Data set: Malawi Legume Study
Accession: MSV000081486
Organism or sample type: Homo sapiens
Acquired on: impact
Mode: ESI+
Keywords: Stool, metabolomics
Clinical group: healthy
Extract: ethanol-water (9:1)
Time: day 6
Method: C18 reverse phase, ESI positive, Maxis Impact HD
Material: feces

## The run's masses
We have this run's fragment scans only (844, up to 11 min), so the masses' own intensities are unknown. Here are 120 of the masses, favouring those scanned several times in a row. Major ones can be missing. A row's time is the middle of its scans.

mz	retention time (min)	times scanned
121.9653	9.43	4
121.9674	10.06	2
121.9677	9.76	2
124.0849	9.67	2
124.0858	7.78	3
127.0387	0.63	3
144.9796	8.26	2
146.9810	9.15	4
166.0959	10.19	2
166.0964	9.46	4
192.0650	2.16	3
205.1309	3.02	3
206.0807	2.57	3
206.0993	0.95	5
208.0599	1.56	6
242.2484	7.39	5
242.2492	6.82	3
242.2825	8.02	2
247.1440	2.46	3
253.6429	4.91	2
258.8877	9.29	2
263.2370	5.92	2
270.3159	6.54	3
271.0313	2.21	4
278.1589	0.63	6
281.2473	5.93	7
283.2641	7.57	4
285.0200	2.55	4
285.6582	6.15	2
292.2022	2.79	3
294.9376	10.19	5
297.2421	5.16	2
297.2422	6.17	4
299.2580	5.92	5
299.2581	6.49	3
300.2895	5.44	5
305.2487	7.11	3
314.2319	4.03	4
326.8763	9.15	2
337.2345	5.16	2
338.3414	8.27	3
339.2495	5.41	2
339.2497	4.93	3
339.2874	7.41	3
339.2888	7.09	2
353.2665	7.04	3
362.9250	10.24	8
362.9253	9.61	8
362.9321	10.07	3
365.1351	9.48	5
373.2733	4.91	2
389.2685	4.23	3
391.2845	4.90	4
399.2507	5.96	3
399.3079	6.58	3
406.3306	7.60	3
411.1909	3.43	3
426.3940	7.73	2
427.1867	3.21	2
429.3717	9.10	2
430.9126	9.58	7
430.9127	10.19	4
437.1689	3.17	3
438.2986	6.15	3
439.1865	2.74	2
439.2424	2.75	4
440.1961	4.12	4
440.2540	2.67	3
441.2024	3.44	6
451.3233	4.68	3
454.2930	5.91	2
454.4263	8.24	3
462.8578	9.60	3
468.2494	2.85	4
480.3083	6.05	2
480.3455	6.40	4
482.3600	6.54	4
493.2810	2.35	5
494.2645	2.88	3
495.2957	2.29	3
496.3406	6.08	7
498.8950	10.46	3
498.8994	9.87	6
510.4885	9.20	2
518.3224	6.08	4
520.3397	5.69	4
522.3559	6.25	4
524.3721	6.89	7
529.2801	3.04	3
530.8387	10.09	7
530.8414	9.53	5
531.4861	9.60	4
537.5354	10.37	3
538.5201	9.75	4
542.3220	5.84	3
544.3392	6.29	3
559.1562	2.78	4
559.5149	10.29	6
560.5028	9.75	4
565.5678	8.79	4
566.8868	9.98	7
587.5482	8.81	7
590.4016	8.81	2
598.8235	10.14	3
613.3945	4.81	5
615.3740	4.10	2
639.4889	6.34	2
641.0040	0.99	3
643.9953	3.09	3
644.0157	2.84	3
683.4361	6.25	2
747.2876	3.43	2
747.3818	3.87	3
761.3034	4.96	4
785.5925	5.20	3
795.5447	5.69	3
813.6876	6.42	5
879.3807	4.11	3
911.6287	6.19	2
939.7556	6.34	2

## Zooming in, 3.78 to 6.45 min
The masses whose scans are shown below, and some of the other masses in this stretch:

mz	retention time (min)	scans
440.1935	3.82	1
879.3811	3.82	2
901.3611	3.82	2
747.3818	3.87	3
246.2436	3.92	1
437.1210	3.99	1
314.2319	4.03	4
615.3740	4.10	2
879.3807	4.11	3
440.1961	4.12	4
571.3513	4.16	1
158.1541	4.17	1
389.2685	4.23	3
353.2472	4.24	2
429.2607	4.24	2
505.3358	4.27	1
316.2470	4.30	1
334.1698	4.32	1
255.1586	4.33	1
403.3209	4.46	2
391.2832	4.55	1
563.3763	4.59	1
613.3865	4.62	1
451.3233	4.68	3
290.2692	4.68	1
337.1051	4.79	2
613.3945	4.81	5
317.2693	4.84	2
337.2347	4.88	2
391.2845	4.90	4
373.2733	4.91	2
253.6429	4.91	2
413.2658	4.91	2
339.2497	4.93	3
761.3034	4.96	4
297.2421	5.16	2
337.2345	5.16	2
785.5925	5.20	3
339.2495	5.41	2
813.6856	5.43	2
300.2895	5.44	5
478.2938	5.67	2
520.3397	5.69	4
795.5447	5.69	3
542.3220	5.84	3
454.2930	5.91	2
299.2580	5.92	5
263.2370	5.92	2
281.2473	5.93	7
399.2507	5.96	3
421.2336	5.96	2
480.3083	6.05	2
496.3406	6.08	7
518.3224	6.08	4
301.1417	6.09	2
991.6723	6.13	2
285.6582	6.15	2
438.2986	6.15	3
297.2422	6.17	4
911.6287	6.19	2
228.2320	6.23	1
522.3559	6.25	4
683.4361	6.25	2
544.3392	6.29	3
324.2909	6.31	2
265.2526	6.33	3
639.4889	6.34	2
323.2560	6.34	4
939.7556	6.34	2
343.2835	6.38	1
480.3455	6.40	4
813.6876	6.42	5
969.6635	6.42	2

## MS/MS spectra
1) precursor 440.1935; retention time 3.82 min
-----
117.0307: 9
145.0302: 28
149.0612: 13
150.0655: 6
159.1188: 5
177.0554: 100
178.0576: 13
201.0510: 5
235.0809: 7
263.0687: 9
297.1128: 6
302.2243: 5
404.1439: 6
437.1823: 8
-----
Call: Ion formula probably C21H30NO9+. This scan alone may not settle the call.
Peak formulas, by exact mass:
297.1128 C18H17O4+
235.0809 C9H15O7+
177.0554 C10H9O3+

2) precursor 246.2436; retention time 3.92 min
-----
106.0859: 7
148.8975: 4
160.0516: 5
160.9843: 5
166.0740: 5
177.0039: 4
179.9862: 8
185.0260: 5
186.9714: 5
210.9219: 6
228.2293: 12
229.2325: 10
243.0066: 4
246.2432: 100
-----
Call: Ion formula probably C14H32NO2+. This scan alone may not settle the call.

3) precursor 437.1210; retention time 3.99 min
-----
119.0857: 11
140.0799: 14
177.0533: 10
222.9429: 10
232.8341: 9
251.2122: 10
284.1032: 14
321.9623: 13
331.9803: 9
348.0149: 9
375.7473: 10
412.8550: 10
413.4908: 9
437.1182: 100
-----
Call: Ion formula probably C22H22NaO8+.

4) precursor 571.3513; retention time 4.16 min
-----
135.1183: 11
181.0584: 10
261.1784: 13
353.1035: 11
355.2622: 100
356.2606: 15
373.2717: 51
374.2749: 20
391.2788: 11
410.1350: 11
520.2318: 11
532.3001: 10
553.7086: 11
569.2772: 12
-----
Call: Ion formula probably C30H51O10+. Much of the strong signal is not assigned to this ion.

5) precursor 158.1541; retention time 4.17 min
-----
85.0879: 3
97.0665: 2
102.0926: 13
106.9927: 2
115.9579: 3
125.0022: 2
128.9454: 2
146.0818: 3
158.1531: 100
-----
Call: Likely formula C9H19NO ([M+H]+, ion C9H20NO+).
Peak formulas, by exact mass:
158.1531 C9H20NO+ precursor
102.0926 C5H12NO+ (loss of C4H8)

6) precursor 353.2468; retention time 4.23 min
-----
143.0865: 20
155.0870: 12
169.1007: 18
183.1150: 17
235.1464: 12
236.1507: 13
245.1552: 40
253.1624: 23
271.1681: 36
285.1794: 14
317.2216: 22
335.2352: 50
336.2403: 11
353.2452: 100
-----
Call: Ion formula probably C24H33O2+. Possibly formed in the source.

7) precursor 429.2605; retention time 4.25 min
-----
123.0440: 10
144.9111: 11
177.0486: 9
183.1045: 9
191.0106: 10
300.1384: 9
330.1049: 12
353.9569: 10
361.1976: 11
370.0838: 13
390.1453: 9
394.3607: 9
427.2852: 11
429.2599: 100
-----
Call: Ion formula probably C24H38NaO5+. This scan alone may not settle the call.

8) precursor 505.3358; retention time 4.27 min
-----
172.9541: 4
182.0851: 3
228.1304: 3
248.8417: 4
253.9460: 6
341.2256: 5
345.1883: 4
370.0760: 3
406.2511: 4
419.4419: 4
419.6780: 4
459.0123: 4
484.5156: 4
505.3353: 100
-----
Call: Ion formula probably C24H50NaO9+. This ion alone may not settle the call.

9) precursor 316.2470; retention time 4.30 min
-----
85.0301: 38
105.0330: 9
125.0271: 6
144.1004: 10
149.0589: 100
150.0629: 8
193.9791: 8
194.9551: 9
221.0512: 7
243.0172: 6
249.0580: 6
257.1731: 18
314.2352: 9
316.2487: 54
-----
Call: Composition C17H34NO4+; not identified further. Likely class: Fatty Acyls. This scan alone may not settle the call.
Peak formulas, by exact mass:
316.2487 C17H34NO4+ precursor
257.1731 C14H25O4+ (loss of C3H9N)
149.0589 C9H9O2+
105.0330 C7H5O+

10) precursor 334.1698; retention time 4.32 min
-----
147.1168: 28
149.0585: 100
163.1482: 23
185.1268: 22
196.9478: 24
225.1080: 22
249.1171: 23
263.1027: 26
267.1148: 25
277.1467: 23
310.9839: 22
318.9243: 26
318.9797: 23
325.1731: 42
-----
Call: [M+H]+ of C18H24ClN3O; a weak lead is Tebufenpyrad, CCc1nn(C)c(C(=O)NCc2ccc(C(C)(C)C)cc2)c1Cl or something close to it.

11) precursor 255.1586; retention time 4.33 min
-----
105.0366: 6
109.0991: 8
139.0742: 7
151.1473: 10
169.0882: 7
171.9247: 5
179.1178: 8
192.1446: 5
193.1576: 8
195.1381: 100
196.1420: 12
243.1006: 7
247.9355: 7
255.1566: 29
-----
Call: Composition C12H24NaO4+; not identified further. This scan alone may not settle the call.
Peak formulas, by exact mass:
255.1566 C12H24NaO4+ precursor
195.1381 C12H19O2+
193.1576 C11H22NaO+ (loss of CH2O3)
151.1473 C11H19+

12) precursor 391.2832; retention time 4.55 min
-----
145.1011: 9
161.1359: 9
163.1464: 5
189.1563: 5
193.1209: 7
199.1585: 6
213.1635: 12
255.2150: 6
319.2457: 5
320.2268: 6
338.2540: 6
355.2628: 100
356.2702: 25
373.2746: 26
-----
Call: Likely formula C24H38O4 ([M+H]+, ion C24H39O4+). Likely class: Steroids and steroid derivatives.
Peak formulas, by exact mass:
373.2746 C24H37O3+ (loss of H2O)
355.2628 C24H35O2+ (loss of 2 H2O)
213.1635 C16H21+
193.1209 C12H17O2+
145.1011 C11H13+
Structure candidates for C24H38O4 [M+H]+, most likely first:
3a,7k-chenodeoxy-cholic-acid, CC(CCC(=O)O)C1CCC2C3C(=O)CC4CC(O)CCC4(C)C3CCC12C: 0.04
7alpha-hydroxy-3-oxo-5beta-cholan-24-oate, CC(CCC(=O)O)C1CCC2C3C(O)CC4CC(=O)CCC4(C)C3CCC12C: 0.03
3beta-Hydroxy-11-oxo-5beta-cholan-24-oic Acid, CC(CCC(=O)O)C1CCC2C3CCC4CC(O)CCC4(C)C3C(=O)CC12C: 0.03
other: 0.90

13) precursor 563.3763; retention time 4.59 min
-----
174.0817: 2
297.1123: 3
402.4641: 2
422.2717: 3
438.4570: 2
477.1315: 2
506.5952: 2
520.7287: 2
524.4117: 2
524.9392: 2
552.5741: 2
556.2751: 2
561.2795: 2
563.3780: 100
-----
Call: Composition C27H56NaO10+; not identified further. This ion alone may not settle the call.

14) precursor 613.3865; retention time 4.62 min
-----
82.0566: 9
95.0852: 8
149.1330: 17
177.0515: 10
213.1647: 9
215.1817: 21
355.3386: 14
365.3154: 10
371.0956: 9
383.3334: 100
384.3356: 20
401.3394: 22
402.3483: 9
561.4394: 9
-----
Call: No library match. Formula: undetermined. Small ions: 149.1330 C11H17+, 95.0852 C7H11+.

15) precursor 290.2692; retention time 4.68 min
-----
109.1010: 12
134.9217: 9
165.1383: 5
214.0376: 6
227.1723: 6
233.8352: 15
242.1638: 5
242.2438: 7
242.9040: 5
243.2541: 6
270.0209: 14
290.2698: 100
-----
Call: Ion formula probably C16H36NO3+. This scan alone may not settle the call.

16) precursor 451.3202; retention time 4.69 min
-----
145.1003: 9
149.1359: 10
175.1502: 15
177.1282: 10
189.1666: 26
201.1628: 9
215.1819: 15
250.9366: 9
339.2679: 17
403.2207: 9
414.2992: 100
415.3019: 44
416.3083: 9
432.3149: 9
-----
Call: Ion formula probably C25H43N2O5+. This scan alone may not settle the call. Much of the strong signal is not assigned to this ion.

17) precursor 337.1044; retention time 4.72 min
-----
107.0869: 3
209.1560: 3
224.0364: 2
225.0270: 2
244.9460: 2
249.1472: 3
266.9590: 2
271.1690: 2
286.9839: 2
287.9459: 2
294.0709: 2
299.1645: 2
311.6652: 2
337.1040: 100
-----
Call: Composition C18H18NaO5+; not identified further. This ion alone may not settle the call.

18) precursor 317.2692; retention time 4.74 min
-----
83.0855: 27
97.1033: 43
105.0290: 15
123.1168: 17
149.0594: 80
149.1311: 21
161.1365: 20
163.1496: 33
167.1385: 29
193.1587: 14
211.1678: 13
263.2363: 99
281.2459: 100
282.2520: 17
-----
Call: Composition C18H37O4+; not identified further.

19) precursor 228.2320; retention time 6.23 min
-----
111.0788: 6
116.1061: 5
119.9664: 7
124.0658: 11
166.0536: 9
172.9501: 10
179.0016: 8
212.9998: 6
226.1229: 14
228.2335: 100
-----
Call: Ion formula probably C14H30NO+. This scan alone may not settle the call.

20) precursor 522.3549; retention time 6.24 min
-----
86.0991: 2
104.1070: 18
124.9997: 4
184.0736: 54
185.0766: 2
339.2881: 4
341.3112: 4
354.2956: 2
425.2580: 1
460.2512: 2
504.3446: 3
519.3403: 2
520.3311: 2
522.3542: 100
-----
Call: Fragments are those of a lysophosphatidylcholine. Mass fits LPC 18:1, C26H52NO7P, as [M+H]+.
Peak formulas, by exact mass:
522.3542 C26H53NO7P+ precursor
504.3446 C26H51NO6P+ (loss of H2O)
339.2881 C21H39O3+
184.0736 C5H15NO4P+
124.9997 C2H6O4P+
104.1070 C5H14NO+

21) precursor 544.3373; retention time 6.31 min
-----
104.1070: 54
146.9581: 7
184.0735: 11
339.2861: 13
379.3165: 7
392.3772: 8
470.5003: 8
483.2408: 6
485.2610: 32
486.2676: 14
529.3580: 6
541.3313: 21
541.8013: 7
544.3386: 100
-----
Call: Elutes with scan 20, and together they fit one molecule, C26H52NO7P, as [M+H]+ there and [M+Na]+ here. Likely the lipid LPC 18:1 (C26H52NO7P, [M+Na]+).
Peak formulas, by exact mass:
544.3386 C26H52NNaO7P+ precursor
485.2610 C23H43NaO7P+ (loss of C3H9N)
379.3165 C22H44NaO3+
339.2861 C19H40NaO3+
104.1070 C5H14NO+

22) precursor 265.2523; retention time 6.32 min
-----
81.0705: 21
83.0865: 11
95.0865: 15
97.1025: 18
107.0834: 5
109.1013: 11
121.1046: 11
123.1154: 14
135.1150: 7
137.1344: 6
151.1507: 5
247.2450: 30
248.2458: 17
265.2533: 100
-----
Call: Composition C18H33O+; not identified further.

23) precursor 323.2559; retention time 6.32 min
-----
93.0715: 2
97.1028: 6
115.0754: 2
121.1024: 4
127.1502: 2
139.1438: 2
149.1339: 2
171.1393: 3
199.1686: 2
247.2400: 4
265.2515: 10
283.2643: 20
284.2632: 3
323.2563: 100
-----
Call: Ion formula probably C18H36NaO3+.
Peak formulas, by exact mass:
323.2563 C18H36NaO3+ precursor
283.2643 C18H35O2+ (loss of HNaO)
199.1686 C12H23O2+
171.1393 C10H19O2+
121.1024 C9H13+
115.0754 C6H11O2+

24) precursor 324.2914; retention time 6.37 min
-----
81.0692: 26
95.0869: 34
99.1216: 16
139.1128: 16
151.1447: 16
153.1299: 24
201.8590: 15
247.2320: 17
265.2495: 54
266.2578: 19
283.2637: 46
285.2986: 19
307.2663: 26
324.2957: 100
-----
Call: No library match. Formula: undetermined. Neutral losses: NH3 to 307.2663. Small ions: 139.1128 C9H15O+, 95.0869 C7H11+.

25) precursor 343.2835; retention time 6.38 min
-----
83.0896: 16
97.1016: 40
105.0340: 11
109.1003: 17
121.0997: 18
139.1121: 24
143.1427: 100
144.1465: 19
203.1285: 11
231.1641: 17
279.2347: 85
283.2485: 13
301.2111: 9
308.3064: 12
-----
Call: Ion formula probably C20H39O4+.
Peak formulas, by exact mass:
203.1285 C10H19O4+
143.1427 C9H19O+
139.1121 C9H15O+
109.1003 C8H13+
105.0340 C7H5O+
97.1016 C7H13+
Structure candidates for C20H38O4 [M+H]+, most likely first:
MEDICA 16, CC(C)(CCCCCCCCCCC(C)(C)CC(=O)O)CC(=O)O: 0.07
18-ethoxy-18-oxooctadecanoic acid, CCOC(=O)CCCCCCCCCCCCCCCCC(=O)O: 0.05
10-decoxy-10-oxodecanoic acid, CCCCCCCCCCOC(=O)CCCCCCCCC(=O)O: 0.04
other: 0.84

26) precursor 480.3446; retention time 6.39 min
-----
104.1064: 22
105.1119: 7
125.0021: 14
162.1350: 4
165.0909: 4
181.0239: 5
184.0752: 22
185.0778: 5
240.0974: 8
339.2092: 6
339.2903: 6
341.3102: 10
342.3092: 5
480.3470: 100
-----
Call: Likely formula C24H50NO6P ([M+H]+, ion C24H51NO6P+).

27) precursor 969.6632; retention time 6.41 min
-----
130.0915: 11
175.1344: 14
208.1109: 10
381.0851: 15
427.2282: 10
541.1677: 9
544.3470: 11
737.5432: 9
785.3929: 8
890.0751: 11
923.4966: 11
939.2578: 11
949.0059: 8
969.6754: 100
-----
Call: Ion formula probably C48H98NaO17+. This ion alone may not settle the call.

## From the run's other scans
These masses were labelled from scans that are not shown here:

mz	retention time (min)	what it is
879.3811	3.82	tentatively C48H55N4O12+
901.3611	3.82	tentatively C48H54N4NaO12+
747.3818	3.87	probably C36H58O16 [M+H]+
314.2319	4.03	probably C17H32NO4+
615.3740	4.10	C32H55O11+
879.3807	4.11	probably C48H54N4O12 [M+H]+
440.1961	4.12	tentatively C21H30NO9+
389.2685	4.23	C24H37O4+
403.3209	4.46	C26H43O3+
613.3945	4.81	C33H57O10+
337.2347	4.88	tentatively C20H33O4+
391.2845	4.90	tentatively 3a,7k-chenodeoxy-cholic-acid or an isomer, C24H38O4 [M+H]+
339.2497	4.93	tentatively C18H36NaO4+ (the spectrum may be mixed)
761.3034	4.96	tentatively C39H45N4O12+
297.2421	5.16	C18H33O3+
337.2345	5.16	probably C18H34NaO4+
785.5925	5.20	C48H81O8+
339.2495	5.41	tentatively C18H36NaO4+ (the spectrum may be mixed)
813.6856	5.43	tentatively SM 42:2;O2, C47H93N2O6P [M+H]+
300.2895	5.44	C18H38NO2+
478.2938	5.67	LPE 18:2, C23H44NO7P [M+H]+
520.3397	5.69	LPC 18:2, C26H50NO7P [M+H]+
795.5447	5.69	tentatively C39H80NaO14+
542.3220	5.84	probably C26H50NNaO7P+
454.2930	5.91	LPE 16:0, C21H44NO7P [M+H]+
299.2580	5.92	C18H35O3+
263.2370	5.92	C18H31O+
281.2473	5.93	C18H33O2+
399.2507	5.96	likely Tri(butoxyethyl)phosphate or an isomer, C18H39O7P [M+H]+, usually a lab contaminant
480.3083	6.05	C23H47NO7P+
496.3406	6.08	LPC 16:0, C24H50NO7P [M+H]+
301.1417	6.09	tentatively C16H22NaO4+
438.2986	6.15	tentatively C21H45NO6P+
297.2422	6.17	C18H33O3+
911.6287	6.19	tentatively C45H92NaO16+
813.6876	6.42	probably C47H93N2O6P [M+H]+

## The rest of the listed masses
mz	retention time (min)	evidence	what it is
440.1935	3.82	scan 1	tentatively C21H30NO9+
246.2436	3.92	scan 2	tentatively C14H32NO2+
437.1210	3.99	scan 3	tentatively C22H22NaO8+
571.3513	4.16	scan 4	tentatively C30H51O10+ (the spectrum may be mixed)
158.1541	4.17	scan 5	probably C9H19NO [M+H]+
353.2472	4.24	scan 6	tentatively C24H33O2+
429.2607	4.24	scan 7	tentatively C24H38NaO5+
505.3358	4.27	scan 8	tentatively C24H50NaO9+
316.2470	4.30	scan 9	probably C17H34NO4+
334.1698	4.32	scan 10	tentatively Tebufenpyrad or an isomer, C18H24ClN3O [M+H]+
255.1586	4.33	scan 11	probably C12H24NaO4+
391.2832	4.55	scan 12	probably C24H38O4 [M+H]+
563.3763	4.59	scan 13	probably C27H56NaO10+
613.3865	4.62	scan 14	no label
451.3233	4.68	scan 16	tentatively C25H43N2O5+ (the spectrum may be mixed)
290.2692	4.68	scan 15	tentatively C16H36NO3+
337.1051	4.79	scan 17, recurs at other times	probably C18H18NaO5+ (perhaps background, or a peak's tail)
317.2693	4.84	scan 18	probably C18H37O4+
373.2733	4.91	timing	probably [M+H-H2O]+ of the molecule that gives 391.2845 (tentatively 3a,7k-chenodeoxy-cholic-acid or an isomer)
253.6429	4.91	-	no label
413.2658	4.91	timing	probably [M+Na]+ of the molecule that gives 391.2845 (tentatively 3a,7k-chenodeoxy-cholic-acid or an isomer)
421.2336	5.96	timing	probably [M+Na]+ of the molecule that gives 399.2507 (likely Tri(butoxyethyl)phosphate or an isomer), usually a lab contaminant
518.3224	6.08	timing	probably [M+Na]+ of the molecule that gives 496.3406 (LPC 16:0)
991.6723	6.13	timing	probably [2M+H]+ of the molecule that gives 496.3406 (LPC 16:0)
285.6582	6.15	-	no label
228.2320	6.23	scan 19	tentatively C14H30NO+
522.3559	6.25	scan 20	LPC 18:1, C26H52NO7P [M+H]+
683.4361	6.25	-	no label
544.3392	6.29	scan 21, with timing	probably [M+Na]+ of the molecule that gives 522.3559 (LPC 18:1)
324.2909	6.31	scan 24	no label
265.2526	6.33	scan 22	probably C18H33O+
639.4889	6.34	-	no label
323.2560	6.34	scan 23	tentatively C18H36NaO3+
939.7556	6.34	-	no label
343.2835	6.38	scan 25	tentatively C20H39O4+
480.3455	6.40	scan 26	probably C24H50NO6P [M+H]+
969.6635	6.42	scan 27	tentatively C48H98NaO17+

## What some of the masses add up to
- At 4.90 min, 3 masses probably come from one molecule, tentatively 3a,7k-chenodeoxy-cholic-acid or an isomer (C24H38O4): 391.2845 [M+H]+, 413.2658 [M+Na]+ and 373.2733 [M+H-H2O]+.
- At 5.96 min, 2 masses probably come from one molecule, likely Tri(butoxyethyl)phosphate or an isomer (C18H39O7P), usually a lab contaminant: 399.2507 [M+H]+ and 421.2336 [M+Na]+.
- At 6.08 min, 3 masses probably come from one molecule, LPC 16:0 (C24H50NO7P): 496.3406 [M+H]+, 518.3224 [M+Na]+ and 991.6723 [2M+H]+.
- At 6.25 min, 2 masses probably come from one molecule, LPC 18:1 (C26H52NO7P): 522.3559 [M+H]+ and 544.3392 [M+Na]+.